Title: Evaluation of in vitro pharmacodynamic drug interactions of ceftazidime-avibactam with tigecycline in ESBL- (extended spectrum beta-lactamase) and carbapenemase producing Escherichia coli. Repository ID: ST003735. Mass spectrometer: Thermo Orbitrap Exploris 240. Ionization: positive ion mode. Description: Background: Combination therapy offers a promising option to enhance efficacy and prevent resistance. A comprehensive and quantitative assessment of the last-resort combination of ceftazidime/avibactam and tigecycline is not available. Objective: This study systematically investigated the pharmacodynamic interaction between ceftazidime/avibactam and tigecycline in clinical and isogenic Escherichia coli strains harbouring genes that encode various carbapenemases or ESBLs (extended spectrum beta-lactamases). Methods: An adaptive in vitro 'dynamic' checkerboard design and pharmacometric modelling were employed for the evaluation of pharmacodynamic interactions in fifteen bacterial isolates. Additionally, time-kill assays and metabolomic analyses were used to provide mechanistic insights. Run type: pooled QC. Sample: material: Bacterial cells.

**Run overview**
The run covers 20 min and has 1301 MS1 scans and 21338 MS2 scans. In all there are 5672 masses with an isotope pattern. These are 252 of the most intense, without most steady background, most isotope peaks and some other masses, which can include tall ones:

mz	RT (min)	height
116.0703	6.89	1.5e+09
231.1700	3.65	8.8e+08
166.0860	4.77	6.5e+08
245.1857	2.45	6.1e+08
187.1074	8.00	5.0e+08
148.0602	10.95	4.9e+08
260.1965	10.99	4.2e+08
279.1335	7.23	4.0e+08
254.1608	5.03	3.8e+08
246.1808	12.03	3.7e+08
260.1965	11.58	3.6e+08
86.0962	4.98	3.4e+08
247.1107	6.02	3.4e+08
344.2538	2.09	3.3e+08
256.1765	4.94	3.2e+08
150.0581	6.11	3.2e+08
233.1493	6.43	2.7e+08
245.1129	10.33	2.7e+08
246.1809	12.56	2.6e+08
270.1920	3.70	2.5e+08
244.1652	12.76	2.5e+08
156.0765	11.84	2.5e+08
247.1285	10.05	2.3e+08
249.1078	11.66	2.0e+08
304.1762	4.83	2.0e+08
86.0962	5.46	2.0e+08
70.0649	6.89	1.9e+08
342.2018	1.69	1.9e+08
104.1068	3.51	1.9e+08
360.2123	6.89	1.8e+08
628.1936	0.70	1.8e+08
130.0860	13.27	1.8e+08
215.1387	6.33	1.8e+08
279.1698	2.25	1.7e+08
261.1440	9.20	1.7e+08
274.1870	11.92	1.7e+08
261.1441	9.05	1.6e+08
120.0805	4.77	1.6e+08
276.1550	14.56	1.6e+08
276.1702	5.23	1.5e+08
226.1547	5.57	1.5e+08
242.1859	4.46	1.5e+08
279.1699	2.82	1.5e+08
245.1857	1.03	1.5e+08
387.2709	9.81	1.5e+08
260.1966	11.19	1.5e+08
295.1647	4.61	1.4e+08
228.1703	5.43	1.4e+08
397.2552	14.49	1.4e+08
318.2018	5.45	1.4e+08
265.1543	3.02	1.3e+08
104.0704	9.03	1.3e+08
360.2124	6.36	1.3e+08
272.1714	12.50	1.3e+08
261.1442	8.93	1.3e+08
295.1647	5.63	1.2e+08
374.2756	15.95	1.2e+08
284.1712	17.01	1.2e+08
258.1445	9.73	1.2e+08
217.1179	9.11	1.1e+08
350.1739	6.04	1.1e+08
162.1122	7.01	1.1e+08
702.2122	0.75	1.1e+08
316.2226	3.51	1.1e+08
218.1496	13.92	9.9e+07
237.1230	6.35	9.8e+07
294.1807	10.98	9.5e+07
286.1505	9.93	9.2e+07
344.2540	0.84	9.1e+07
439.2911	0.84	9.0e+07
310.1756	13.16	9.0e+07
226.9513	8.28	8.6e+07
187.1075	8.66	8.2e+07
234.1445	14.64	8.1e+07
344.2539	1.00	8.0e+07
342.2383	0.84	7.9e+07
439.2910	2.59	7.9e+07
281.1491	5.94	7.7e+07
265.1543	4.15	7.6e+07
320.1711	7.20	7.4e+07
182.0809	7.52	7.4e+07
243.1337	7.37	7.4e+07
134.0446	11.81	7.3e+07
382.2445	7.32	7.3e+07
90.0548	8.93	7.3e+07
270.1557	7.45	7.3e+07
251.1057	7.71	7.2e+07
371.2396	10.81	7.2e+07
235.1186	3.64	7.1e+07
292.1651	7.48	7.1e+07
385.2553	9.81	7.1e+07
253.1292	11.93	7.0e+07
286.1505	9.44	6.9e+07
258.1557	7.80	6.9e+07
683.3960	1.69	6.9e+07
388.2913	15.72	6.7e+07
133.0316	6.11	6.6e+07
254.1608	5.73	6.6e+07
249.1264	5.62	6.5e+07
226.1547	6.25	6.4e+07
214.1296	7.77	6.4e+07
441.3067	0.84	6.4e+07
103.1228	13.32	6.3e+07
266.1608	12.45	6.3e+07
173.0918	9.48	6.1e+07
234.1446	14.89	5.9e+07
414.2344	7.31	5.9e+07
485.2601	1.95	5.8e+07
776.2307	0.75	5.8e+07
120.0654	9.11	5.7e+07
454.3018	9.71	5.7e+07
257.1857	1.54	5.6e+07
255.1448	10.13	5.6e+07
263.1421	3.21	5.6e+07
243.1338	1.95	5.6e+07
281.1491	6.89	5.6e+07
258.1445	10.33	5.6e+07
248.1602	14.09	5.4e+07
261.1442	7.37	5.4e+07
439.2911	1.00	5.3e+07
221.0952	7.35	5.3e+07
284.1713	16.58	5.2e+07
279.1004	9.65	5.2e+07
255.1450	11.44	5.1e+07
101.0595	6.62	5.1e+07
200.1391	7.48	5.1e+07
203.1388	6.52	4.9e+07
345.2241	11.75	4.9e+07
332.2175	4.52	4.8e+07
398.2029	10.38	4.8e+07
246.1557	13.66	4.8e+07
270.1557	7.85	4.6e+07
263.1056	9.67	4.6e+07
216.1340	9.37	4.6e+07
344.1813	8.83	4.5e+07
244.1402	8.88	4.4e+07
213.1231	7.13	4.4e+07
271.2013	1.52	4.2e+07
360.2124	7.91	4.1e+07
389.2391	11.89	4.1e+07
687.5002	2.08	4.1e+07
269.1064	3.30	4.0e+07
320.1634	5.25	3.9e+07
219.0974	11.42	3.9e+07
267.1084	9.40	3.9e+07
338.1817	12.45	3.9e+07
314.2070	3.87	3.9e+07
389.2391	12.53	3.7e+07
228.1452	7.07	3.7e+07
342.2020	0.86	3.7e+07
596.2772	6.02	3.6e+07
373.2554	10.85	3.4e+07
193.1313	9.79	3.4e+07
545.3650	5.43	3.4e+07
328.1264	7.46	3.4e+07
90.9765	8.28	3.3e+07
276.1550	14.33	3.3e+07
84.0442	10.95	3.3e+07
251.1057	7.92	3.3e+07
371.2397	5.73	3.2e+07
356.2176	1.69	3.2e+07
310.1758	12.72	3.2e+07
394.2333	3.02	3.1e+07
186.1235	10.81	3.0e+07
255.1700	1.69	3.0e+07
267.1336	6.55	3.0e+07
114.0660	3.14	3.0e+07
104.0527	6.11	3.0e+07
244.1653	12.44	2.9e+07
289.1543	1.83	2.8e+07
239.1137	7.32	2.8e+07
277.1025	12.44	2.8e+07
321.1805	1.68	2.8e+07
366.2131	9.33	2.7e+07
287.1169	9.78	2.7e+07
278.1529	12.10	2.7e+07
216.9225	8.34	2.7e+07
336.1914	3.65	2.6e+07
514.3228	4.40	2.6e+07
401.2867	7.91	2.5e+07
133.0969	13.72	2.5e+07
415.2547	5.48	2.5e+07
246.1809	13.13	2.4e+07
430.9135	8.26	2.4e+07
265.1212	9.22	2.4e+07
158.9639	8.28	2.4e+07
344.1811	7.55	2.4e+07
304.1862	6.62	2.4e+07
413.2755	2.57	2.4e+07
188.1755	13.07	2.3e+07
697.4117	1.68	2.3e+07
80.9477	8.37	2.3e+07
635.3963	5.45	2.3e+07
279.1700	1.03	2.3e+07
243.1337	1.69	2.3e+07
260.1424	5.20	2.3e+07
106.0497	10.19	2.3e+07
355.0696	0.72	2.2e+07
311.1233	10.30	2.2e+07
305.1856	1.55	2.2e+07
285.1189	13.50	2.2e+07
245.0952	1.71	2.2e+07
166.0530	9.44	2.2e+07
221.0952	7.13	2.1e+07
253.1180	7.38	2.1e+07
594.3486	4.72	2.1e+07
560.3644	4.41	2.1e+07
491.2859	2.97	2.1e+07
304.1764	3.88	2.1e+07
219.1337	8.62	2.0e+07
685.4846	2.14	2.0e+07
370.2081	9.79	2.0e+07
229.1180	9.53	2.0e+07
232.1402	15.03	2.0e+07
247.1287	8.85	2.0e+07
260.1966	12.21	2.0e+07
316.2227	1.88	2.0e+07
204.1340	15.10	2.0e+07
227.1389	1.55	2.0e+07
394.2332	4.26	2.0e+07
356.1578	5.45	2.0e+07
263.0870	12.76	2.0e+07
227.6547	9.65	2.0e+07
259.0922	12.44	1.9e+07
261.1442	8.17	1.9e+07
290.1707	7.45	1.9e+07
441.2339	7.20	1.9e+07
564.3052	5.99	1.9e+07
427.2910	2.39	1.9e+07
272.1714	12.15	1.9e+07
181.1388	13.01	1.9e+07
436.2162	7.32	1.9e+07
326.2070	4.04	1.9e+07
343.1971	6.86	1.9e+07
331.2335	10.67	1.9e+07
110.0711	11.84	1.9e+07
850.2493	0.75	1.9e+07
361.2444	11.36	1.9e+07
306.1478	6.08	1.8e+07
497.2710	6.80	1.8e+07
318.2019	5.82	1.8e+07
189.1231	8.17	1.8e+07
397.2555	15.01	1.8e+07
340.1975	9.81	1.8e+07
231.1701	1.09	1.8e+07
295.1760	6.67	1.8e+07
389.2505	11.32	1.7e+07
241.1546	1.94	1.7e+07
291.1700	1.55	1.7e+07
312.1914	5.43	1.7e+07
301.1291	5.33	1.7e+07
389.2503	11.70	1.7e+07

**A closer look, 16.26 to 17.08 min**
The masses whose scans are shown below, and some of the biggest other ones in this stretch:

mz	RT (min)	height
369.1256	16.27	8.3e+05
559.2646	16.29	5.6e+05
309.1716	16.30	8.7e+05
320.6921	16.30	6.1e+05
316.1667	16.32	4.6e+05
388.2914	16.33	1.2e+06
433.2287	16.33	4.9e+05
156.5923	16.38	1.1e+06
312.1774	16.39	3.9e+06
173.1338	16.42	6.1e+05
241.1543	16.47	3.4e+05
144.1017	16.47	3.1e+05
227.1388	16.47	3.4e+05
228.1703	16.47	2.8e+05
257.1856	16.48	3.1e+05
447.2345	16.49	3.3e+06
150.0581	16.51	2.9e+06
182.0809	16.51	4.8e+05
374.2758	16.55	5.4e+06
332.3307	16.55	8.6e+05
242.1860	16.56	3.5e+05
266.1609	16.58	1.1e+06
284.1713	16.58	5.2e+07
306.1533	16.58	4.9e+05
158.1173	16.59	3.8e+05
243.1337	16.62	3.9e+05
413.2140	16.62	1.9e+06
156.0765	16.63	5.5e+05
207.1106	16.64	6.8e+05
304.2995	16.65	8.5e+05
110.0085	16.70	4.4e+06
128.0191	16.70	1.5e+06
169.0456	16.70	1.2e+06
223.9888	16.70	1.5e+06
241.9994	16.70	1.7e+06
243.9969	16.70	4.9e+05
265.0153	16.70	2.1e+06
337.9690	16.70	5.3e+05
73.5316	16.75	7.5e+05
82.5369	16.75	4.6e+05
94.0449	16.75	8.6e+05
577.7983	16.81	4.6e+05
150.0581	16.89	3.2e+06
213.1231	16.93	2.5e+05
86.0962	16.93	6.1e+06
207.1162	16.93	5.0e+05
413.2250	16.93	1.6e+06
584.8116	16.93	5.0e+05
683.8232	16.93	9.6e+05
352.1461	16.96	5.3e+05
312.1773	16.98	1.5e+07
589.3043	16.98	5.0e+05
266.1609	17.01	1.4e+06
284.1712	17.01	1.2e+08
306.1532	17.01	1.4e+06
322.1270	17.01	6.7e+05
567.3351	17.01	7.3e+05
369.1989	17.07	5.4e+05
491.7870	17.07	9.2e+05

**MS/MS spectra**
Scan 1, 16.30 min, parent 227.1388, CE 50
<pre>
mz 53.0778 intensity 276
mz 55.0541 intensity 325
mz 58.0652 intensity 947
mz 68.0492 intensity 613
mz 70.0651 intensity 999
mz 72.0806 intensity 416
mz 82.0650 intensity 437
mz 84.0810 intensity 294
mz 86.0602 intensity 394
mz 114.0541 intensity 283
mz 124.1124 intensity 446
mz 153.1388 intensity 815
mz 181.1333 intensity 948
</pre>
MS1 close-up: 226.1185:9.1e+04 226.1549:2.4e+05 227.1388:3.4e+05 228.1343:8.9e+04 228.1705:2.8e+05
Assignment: Likely formula C11H18N2O3 ([M+H]+, ion C11H19N2O3+).
Possible structures for C11H18N2O3 [M+H]+ (probability):
  0.12 cyclo(L-Leu-L-4-Hyp), CC(C)CC1NC(=O)C2CC(O)CN2C1=O
  0.10 CC(C)CC1NC(=O)C2C(O)CCN2C1=O
  0.07 CCC(C)C1NC(=O)C2C(O)CCN2C1=O
  0.04 CCC(C)C1NC(=O)C2CCC(O)N2C1=O
  0.04 Staphyloamide A, CCC(C)C1NC(=O)C2(O)CCCN2C1=O
  0.63 other
Peak formulas, by exact mass:
  181.1333 C10H17N2O+
  153.1388 C9H17N2+
  124.1124 C8H14N+
  114.0541 C5H8NO2+
  86.0602 C4H8NO+
  84.0810 C5H10N+
  82.0650 C5H8N+
  72.0806 C4H10N+
  70.0651 C4H8N+
  68.0492 C4H6N+
  58.0652 C3H8N+
  55.0541 C4H7+

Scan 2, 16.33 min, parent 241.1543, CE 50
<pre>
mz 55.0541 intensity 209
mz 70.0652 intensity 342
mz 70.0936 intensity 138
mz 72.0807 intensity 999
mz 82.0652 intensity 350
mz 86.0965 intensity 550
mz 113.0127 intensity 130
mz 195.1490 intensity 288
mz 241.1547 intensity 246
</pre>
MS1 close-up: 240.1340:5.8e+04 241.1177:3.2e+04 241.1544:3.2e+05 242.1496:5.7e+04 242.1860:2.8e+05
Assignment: The ion is C12H21N2O3+. Class: Carboxylic acids and derivatives.
Peak formulas, by exact mass:
  241.1547 C12H21N2O3+ (precursor)
  195.1490 C11H19N2O+
  86.0965 C5H12N+
  82.0652 C5H8N+
  72.0807 C4H10N+
  70.0652 C4H8N+
  55.0541 C4H7+

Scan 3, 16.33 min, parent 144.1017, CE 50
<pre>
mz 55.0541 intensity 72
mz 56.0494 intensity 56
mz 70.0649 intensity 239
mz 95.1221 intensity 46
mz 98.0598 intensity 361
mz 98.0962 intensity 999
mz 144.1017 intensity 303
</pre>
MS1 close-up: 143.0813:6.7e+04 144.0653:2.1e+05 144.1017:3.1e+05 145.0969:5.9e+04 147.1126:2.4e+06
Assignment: The ion is C7H14NO2+.
Peak formulas, by exact mass:
  144.1017 C7H14NO2+ (precursor)
  98.0962 C6H12N+
  98.0598 C5H8NO+
  70.0649 C4H8N+
  56.0494 C3H6N+
  55.0541 C4H7+

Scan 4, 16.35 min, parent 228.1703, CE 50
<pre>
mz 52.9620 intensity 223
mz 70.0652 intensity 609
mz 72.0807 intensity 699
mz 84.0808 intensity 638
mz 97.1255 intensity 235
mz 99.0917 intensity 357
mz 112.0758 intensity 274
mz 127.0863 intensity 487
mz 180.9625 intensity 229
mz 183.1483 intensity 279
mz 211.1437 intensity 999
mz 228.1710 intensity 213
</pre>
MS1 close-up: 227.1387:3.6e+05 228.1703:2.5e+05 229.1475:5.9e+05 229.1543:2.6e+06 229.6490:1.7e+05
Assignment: The ion is C11H22N3O2+.
Peak formulas, by exact mass:
  228.1710 C11H22N3O2+ (precursor)
  211.1437 C11H19N2O2+
  183.1483 C10H19N2O+
  127.0863 C6H11N2O+
  112.0758 C6H10NO+
  99.0917 C5H11N2+
  84.0808 C5H10N+
  72.0807 C4H10N+
  70.0652 C4H8N+

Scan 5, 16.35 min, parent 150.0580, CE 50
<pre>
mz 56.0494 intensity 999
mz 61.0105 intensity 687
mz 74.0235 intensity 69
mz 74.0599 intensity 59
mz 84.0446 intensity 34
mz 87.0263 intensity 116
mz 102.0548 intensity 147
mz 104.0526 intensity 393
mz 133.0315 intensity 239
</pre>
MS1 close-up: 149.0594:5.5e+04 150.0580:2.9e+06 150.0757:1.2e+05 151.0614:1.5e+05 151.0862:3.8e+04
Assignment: Neutral formula C5H11NO2S ([M+H]+); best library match Methionine, SMILES C(CC(N)C(=O)O)SC.
Peak formulas, by exact mass:
  133.0315 C5H9O2S+
  104.0526 C4H10NS+
  102.0548 C4H8NO2+
  87.0263 C4H7S+
  84.0446 C4H6NO+
  74.0599 C3H8NO+
  74.0235 C2H4NO2+
  61.0105 C2H5S+
  56.0494 C3H6N+

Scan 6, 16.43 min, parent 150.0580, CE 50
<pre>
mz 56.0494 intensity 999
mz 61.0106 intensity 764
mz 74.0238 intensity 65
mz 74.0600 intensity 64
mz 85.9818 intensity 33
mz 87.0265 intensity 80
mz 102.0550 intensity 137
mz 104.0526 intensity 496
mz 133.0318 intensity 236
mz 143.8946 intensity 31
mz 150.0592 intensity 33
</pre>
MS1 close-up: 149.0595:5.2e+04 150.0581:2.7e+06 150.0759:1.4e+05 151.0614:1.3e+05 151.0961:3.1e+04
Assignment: Putatively Methionine (C5H11NO2S, [M+H]+): CSCCC(N)C(=O)O.
Peak formulas, by exact mass:
  150.0592 C5H12NO2S+ (precursor)
  133.0318 C5H9O2S+
  104.0526 C4H10NS+
  102.0550 C4H8NO2+
  87.0265 C4H7S+
  74.0600 C3H8NO+
  74.0238 C2H4NO2+
  61.0106 C2H5S+
  56.0494 C3H6N+

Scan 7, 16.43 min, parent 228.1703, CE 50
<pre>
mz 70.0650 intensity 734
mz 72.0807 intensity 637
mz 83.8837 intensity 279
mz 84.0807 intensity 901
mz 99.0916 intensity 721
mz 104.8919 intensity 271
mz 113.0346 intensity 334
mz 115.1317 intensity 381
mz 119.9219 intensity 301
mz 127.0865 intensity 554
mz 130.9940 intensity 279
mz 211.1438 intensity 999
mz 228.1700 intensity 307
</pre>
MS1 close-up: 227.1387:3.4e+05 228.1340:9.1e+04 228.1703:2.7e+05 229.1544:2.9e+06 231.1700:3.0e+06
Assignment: Likely formula C11H21N3O2 ([M+H]+, ion C11H22N3O2+).
Peak formulas, by exact mass:
  228.1700 C11H22N3O2+ (precursor)
  211.1438 C11H19N2O2+
  127.0865 C6H11N2O+
  113.0346 C4H5N2O2+
  99.0916 C5H11N2+
  84.0807 C5H10N+
  72.0807 C4H10N+
  70.0650 C4H8N+

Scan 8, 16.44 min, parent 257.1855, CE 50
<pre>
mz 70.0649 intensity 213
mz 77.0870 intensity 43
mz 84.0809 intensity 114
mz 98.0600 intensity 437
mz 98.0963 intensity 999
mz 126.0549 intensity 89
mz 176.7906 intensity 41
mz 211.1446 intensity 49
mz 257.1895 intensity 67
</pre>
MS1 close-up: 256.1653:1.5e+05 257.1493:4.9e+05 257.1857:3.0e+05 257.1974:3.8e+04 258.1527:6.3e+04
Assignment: The ion is C13H25N2O3+.
Peak formulas, by exact mass:
  211.1446 C11H19N2O2+
  126.0549 C6H8NO2+
  98.0963 C6H12N+
  98.0600 C5H8NO+
  84.0809 C5H10N+
  70.0649 C4H8N+

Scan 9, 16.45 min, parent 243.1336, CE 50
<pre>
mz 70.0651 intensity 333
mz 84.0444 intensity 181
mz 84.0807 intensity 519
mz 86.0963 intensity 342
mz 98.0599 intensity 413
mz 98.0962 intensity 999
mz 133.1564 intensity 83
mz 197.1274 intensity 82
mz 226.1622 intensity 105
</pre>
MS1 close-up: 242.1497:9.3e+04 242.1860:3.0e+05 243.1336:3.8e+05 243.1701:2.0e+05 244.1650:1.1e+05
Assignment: The ion is C11H19N2O4+.
Peak formulas, by exact mass:
  197.1274 C10H17N2O2+
  98.0962 C6H12N+
  98.0599 C5H8NO+
  86.0963 C5H12N+
  84.0807 C5H10N+
  84.0444 C4H6NO+
  70.0651 C4H8N+

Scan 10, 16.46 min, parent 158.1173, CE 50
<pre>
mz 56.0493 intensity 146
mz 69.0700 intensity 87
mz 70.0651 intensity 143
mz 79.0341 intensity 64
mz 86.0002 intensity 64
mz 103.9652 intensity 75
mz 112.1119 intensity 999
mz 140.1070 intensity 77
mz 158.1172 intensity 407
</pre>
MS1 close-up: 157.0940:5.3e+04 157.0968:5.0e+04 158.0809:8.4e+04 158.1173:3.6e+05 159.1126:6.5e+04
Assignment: Likely formula C8H15NO2 ([M+H]+, ion C8H16NO2+).
Possible structures for C8H15NO2 [M+H]+ (probability):
  0.18 2-(ethenylamino)-4-methylpentanoic acid, C=CNC(CC(C)C)C(=O)O
  0.09 2-methyl-4-(2-methylpropyl)-1,3-oxazolidin-5-one, CC(C)CC1NC(C)OC1=O
  0.06 2-(pentylideneamino)propanoic acid, CCCCC=NC(C)C(=O)O
  0.05 C=CNC(C(=O)O)C(C)CC (in silico)
  0.62 other
Peak formulas, by exact mass:
  158.1172 C8H16NO2+ (precursor)
  140.1070 C8H14NO+
  112.1119 C7H14N+
  70.0651 C4H8N+
  69.0700 C5H9+
  56.0493 C3H6N+

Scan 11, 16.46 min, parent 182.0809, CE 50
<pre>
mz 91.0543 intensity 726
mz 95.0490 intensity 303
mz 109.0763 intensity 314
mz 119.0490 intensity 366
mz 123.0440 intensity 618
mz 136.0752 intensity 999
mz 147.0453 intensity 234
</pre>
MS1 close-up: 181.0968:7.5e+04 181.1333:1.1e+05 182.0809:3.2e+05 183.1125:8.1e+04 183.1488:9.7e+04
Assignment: Neutral formula C9H11NO3 ([M+H]+); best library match Tyrosine, SMILES NC(Cc1ccc(O)cc1)C(=O)O. A positional isomer or stereoisomer could give the same spectrum.
Peak formulas, by exact mass:
  136.0752 C8H10NO+ tyrosine immonium
  123.0440 C7H7O2+
  119.0490 C8H7O+
  95.0490 C6H7O+
  91.0543 C7H7+ benzyl/tropylium

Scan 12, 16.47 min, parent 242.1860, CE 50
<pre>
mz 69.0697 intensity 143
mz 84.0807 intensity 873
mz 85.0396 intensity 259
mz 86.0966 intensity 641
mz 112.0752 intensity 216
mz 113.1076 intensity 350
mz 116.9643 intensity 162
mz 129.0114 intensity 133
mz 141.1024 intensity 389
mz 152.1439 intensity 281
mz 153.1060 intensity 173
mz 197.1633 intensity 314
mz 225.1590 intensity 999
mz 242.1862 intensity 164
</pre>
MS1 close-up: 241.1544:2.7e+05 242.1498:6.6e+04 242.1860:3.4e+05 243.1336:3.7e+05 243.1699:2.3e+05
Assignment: Likely formula C12H23N3O2 ([M+H]+, ion C12H24N3O2+).
Possible structures for C12H23N3O2 [M+H]+ (probability):
  0.34 3-(4-aminobutyl)-6-(2-methylpropyl)piperazine-2,5-dione, CC(C)CC1NC(=O)C(CCCCN)NC1=O
  0.12 3-(4-aminobutyl)-6-[(2S)-butan-2-yl]piperazine-2,5-dione, CCC(C)C1NC(=O)C(CCCCN)NC1=O (in silico)
  0.54 other
Peak formulas, by exact mass:
  242.1862 C12H24N3O2+ (precursor)
  225.1590 C12H21N2O2+
  152.1439 C10H18N+
  141.1024 C7H13N2O+
  113.1076 C6H13N2+
  112.0752 C6H10NO+
  86.0966 C5H12N+
  85.0396 C3H5N2O+
  84.0807 C5H10N+
  69.0697 C5H9+

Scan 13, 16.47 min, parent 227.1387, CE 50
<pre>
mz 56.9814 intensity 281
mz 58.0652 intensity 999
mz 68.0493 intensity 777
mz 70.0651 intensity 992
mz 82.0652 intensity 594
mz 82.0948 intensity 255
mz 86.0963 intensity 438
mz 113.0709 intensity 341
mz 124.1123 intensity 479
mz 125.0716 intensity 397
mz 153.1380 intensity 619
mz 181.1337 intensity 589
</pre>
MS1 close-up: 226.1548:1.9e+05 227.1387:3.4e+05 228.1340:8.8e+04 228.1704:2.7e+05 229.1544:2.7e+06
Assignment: Likely formula C11H18N2O3 ([M+H]+, ion C11H19N2O3+).
Possible structures for C11H18N2O3 [M+H]+ (probability):
  0.12 cyclo(L-Leu-L-4-Hyp), CC(C)CC1NC(=O)C2CC(O)CN2C1=O
  0.10 CC(C)CC1NC(=O)C2C(O)CCN2C1=O
  0.07 CCC(C)C1NC(=O)C2C(O)CCN2C1=O
  0.04 CCC(C)C1NC(=O)C2CCC(O)N2C1=O
  0.04 Staphyloamide A, CCC(C)C1NC(=O)C2(O)CCCN2C1=O
  0.63 other
Peak formulas, by exact mass:
  181.1337 C10H17N2O+
  153.1380 C9H17N2+
  125.0716 C6H9N2O+
  124.1123 C8H14N+
  113.0709 C5H9N2O+
  86.0963 C5H12N+
  82.0652 C5H8N+
  70.0651 C4H8N+
  68.0493 C4H6N+
  58.0652 C3H8N+

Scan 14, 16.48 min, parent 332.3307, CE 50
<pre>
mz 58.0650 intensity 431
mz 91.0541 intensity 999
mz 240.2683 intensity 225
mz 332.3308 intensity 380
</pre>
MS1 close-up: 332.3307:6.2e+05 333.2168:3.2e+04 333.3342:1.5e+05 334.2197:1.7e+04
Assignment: The ion is C23H42N+.
Peak formulas, by exact mass:
  332.3308 C23H42N+ (precursor)
  240.2683 C16H34N+
  91.0541 C7H7+
  58.0650 C3H8N+

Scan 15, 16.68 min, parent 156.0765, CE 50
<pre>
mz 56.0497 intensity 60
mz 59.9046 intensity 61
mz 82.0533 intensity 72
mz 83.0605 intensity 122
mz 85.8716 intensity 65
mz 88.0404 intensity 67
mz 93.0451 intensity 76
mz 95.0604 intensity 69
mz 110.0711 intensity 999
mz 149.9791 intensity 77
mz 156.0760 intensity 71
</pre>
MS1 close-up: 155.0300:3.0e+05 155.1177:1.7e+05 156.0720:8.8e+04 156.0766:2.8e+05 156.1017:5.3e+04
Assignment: Putatively histidine (C6H9N3O2, [M+H]+): NC(Cc1cnc[nH]1)C(=O)O.
Peak formulas, by exact mass:
  156.0760 C6H10N3O2+ (precursor)
  110.0711 C5H8N3+ histidine immonium
  95.0604 C5H7N2+
  93.0451 C5H5N2+
  83.0605 C4H7N2+
  56.0497 C3H6N+

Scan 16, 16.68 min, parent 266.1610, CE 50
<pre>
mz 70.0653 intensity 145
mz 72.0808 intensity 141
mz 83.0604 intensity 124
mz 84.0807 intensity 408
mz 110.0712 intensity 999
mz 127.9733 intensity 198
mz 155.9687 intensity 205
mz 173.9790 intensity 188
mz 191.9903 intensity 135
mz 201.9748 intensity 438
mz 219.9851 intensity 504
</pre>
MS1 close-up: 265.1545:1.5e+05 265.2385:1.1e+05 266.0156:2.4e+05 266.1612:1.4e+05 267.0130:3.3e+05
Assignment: The ion is C12H20N5O2+. Another ion of the same compound would help confirm this.
Peak formulas, by exact mass:
  110.0712 C5H8N3+
  84.0807 C5H10N+
  83.0604 C4H7N2+
  72.0808 C4H10N+
  70.0653 C4H8N+

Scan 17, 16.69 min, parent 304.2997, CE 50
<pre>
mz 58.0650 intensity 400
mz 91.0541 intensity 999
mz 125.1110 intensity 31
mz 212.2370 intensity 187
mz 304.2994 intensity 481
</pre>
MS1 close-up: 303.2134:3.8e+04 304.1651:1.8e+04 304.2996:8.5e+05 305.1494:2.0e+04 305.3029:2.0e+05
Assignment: [M]+ of C21H38N: Benzododecinium, CCCCCCCCCCCC[N+](C)(C)Cc1ccccc1, or an isomer much like it.
Peak formulas, by exact mass:
  304.2994 C21H38N+ (precursor)
  212.2370 C14H30N+
  91.0541 C7H7+
  58.0650 C3H8N+

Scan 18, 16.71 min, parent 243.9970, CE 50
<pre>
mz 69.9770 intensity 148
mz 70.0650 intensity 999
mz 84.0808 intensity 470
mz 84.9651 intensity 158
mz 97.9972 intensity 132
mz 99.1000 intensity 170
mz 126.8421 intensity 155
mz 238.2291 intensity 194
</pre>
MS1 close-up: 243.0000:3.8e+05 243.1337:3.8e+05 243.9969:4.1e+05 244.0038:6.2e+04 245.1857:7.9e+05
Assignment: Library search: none. No formula scored well.

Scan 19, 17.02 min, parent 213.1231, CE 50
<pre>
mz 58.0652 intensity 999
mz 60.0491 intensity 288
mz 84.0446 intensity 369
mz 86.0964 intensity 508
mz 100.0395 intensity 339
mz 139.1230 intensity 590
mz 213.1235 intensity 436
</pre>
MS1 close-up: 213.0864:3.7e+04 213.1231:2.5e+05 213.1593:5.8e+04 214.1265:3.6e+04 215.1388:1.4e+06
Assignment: The ion is C10H17N2O3+.
Peak formulas, by exact mass:
  213.1235 C10H17N2O3+ (precursor)
  139.1230 C8H15N2+
  100.0395 C4H6NO2+
  86.0964 C5H12N+
  84.0446 C4H6NO+
  58.0652 C3H8N+

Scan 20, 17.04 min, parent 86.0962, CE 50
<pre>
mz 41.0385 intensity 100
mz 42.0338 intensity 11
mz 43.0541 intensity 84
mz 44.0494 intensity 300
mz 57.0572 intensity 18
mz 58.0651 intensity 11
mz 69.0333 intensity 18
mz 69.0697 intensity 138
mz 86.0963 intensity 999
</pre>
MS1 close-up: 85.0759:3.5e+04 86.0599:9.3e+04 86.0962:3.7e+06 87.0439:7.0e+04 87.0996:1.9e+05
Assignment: The ion is C5H12N+. Possibly formed in the source.
Peak formulas, by exact mass:
  86.0963 C5H12N+ (precursor)
  69.0697 C5H9+
  44.0494 C2H6N+
  43.0541 C3H7+
  41.0385 C3H5+

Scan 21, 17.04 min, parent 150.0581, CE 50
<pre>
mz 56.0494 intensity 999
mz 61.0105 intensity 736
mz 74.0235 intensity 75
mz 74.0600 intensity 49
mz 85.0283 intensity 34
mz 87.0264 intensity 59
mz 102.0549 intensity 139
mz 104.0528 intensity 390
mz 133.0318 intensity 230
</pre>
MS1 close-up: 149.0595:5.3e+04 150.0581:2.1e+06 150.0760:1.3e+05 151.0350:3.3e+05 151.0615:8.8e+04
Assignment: [M+H]+, C5H11NO2S, CSCCC(N)C(=O)O, Methionine [level 2].
Peak formulas, by exact mass:
  133.0318 C5H9O2S+
  104.0528 C4H10NS+
  102.0549 C4H8NO2+
  87.0264 C4H7S+
  85.0283 C4H5O2+
  74.0600 C3H8NO+
  74.0235 C2H4NO2+
  61.0105 C2H5S+
  56.0494 C3H6N+

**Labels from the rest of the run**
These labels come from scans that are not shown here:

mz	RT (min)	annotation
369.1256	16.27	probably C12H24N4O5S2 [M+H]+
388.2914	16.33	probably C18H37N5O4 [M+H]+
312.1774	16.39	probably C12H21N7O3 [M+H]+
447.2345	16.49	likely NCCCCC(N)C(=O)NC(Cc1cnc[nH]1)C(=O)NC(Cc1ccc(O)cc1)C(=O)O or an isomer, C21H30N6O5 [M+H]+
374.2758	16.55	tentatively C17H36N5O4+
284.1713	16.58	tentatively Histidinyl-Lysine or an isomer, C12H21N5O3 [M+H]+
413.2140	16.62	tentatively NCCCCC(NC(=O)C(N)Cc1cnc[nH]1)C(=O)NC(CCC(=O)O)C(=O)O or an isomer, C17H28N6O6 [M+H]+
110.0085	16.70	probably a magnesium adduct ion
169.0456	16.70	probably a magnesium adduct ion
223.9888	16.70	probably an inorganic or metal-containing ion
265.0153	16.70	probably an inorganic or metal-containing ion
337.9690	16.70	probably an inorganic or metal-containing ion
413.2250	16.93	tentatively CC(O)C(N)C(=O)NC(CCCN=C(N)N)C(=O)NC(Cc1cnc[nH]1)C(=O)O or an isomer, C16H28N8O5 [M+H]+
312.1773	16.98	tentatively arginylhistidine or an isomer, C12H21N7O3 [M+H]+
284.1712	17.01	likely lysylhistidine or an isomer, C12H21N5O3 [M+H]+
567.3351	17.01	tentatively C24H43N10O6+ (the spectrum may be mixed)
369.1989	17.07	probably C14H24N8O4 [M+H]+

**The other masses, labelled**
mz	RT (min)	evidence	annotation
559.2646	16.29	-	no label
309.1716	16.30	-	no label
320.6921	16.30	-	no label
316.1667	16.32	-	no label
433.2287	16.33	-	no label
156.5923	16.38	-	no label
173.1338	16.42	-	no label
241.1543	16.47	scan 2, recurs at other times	C12H21N2O3+ (perhaps background, or a peak's tail)
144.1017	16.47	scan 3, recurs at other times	C7H14NO2+ (perhaps background, or a peak's tail)
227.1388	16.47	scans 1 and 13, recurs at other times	probably C11H18N2O3 [M+H]+ (perhaps background, or a peak's tail)
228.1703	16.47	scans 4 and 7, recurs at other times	probably C11H21N3O2 [M+H]+ (perhaps background, or a peak's tail)
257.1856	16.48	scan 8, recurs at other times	C13H25N2O3+ (perhaps background, or a peak's tail)
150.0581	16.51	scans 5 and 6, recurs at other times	putatively Methionine, C5H11NO2S [M+H]+ (perhaps background, or a peak's tail)
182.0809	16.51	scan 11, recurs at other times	putatively Tyrosine, C9H11NO3 [M+H]+ (perhaps background, or a peak's tail)
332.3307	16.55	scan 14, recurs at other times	C23H42N+ (perhaps background, or a peak's tail)
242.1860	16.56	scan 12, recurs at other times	probably C12H23N3O2 [M+H]+ (perhaps background, or a peak's tail)
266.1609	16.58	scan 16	probably C12H20N5O2+
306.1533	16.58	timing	probably [M+Na]+ of the molecule that gives 284.1713 (tentatively Histidinyl-Lysine or an isomer)
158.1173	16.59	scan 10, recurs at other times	probably C8H15NO2 [M+H]+ (perhaps background, or a peak's tail)
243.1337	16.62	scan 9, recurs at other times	C11H19N2O4+ (perhaps background, or a peak's tail)
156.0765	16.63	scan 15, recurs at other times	putatively histidine, C6H9N3O2 [M+H]+ (perhaps background, or a peak's tail)
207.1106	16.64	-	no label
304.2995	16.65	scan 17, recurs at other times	Benzododecinium or an isomer, C21H38N [M]+, usually a lab contaminant (perhaps background, or a peak's tail)
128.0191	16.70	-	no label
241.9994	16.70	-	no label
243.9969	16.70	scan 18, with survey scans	probably an isotope peak of 241.9994
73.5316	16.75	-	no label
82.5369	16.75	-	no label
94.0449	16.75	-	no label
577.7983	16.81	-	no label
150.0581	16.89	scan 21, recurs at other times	putatively Methionine, C5H11NO2S [M+H]+ (perhaps background, or a peak's tail)
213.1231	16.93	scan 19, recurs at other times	C10H17N2O3+ (perhaps background, or a peak's tail)
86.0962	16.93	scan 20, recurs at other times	C5H12N+ (perhaps background, or a peak's tail)
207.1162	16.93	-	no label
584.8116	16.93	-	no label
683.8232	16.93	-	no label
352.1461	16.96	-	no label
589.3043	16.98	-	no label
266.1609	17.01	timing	probably [M+H-H2O]+ of the molecule that gives 284.1712 (likely lysylhistidine or an isomer)
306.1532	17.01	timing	probably [M+Na]+ of the molecule that gives 284.1712 (likely lysylhistidine or an isomer)
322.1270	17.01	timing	probably [M+K]+ of the molecule that gives 284.1712 (likely lysylhistidine or an isomer)
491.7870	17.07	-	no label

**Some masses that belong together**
- At 16.58 min, 2 masses probably come from one molecule, tentatively Histidinyl-Lysine or an isomer (C12H21N5O3): 284.1713 [M+H]+ and 306.1533 [M+Na]+.
- At 17.01 min, 4 masses probably come from one molecule, likely lysylhistidine or an isomer (C12H21N5O3): 284.1712 [M+H]+, 306.1532 [M+Na]+, 322.1270 [M+K]+ and 266.1609 [M+H-H2O]+.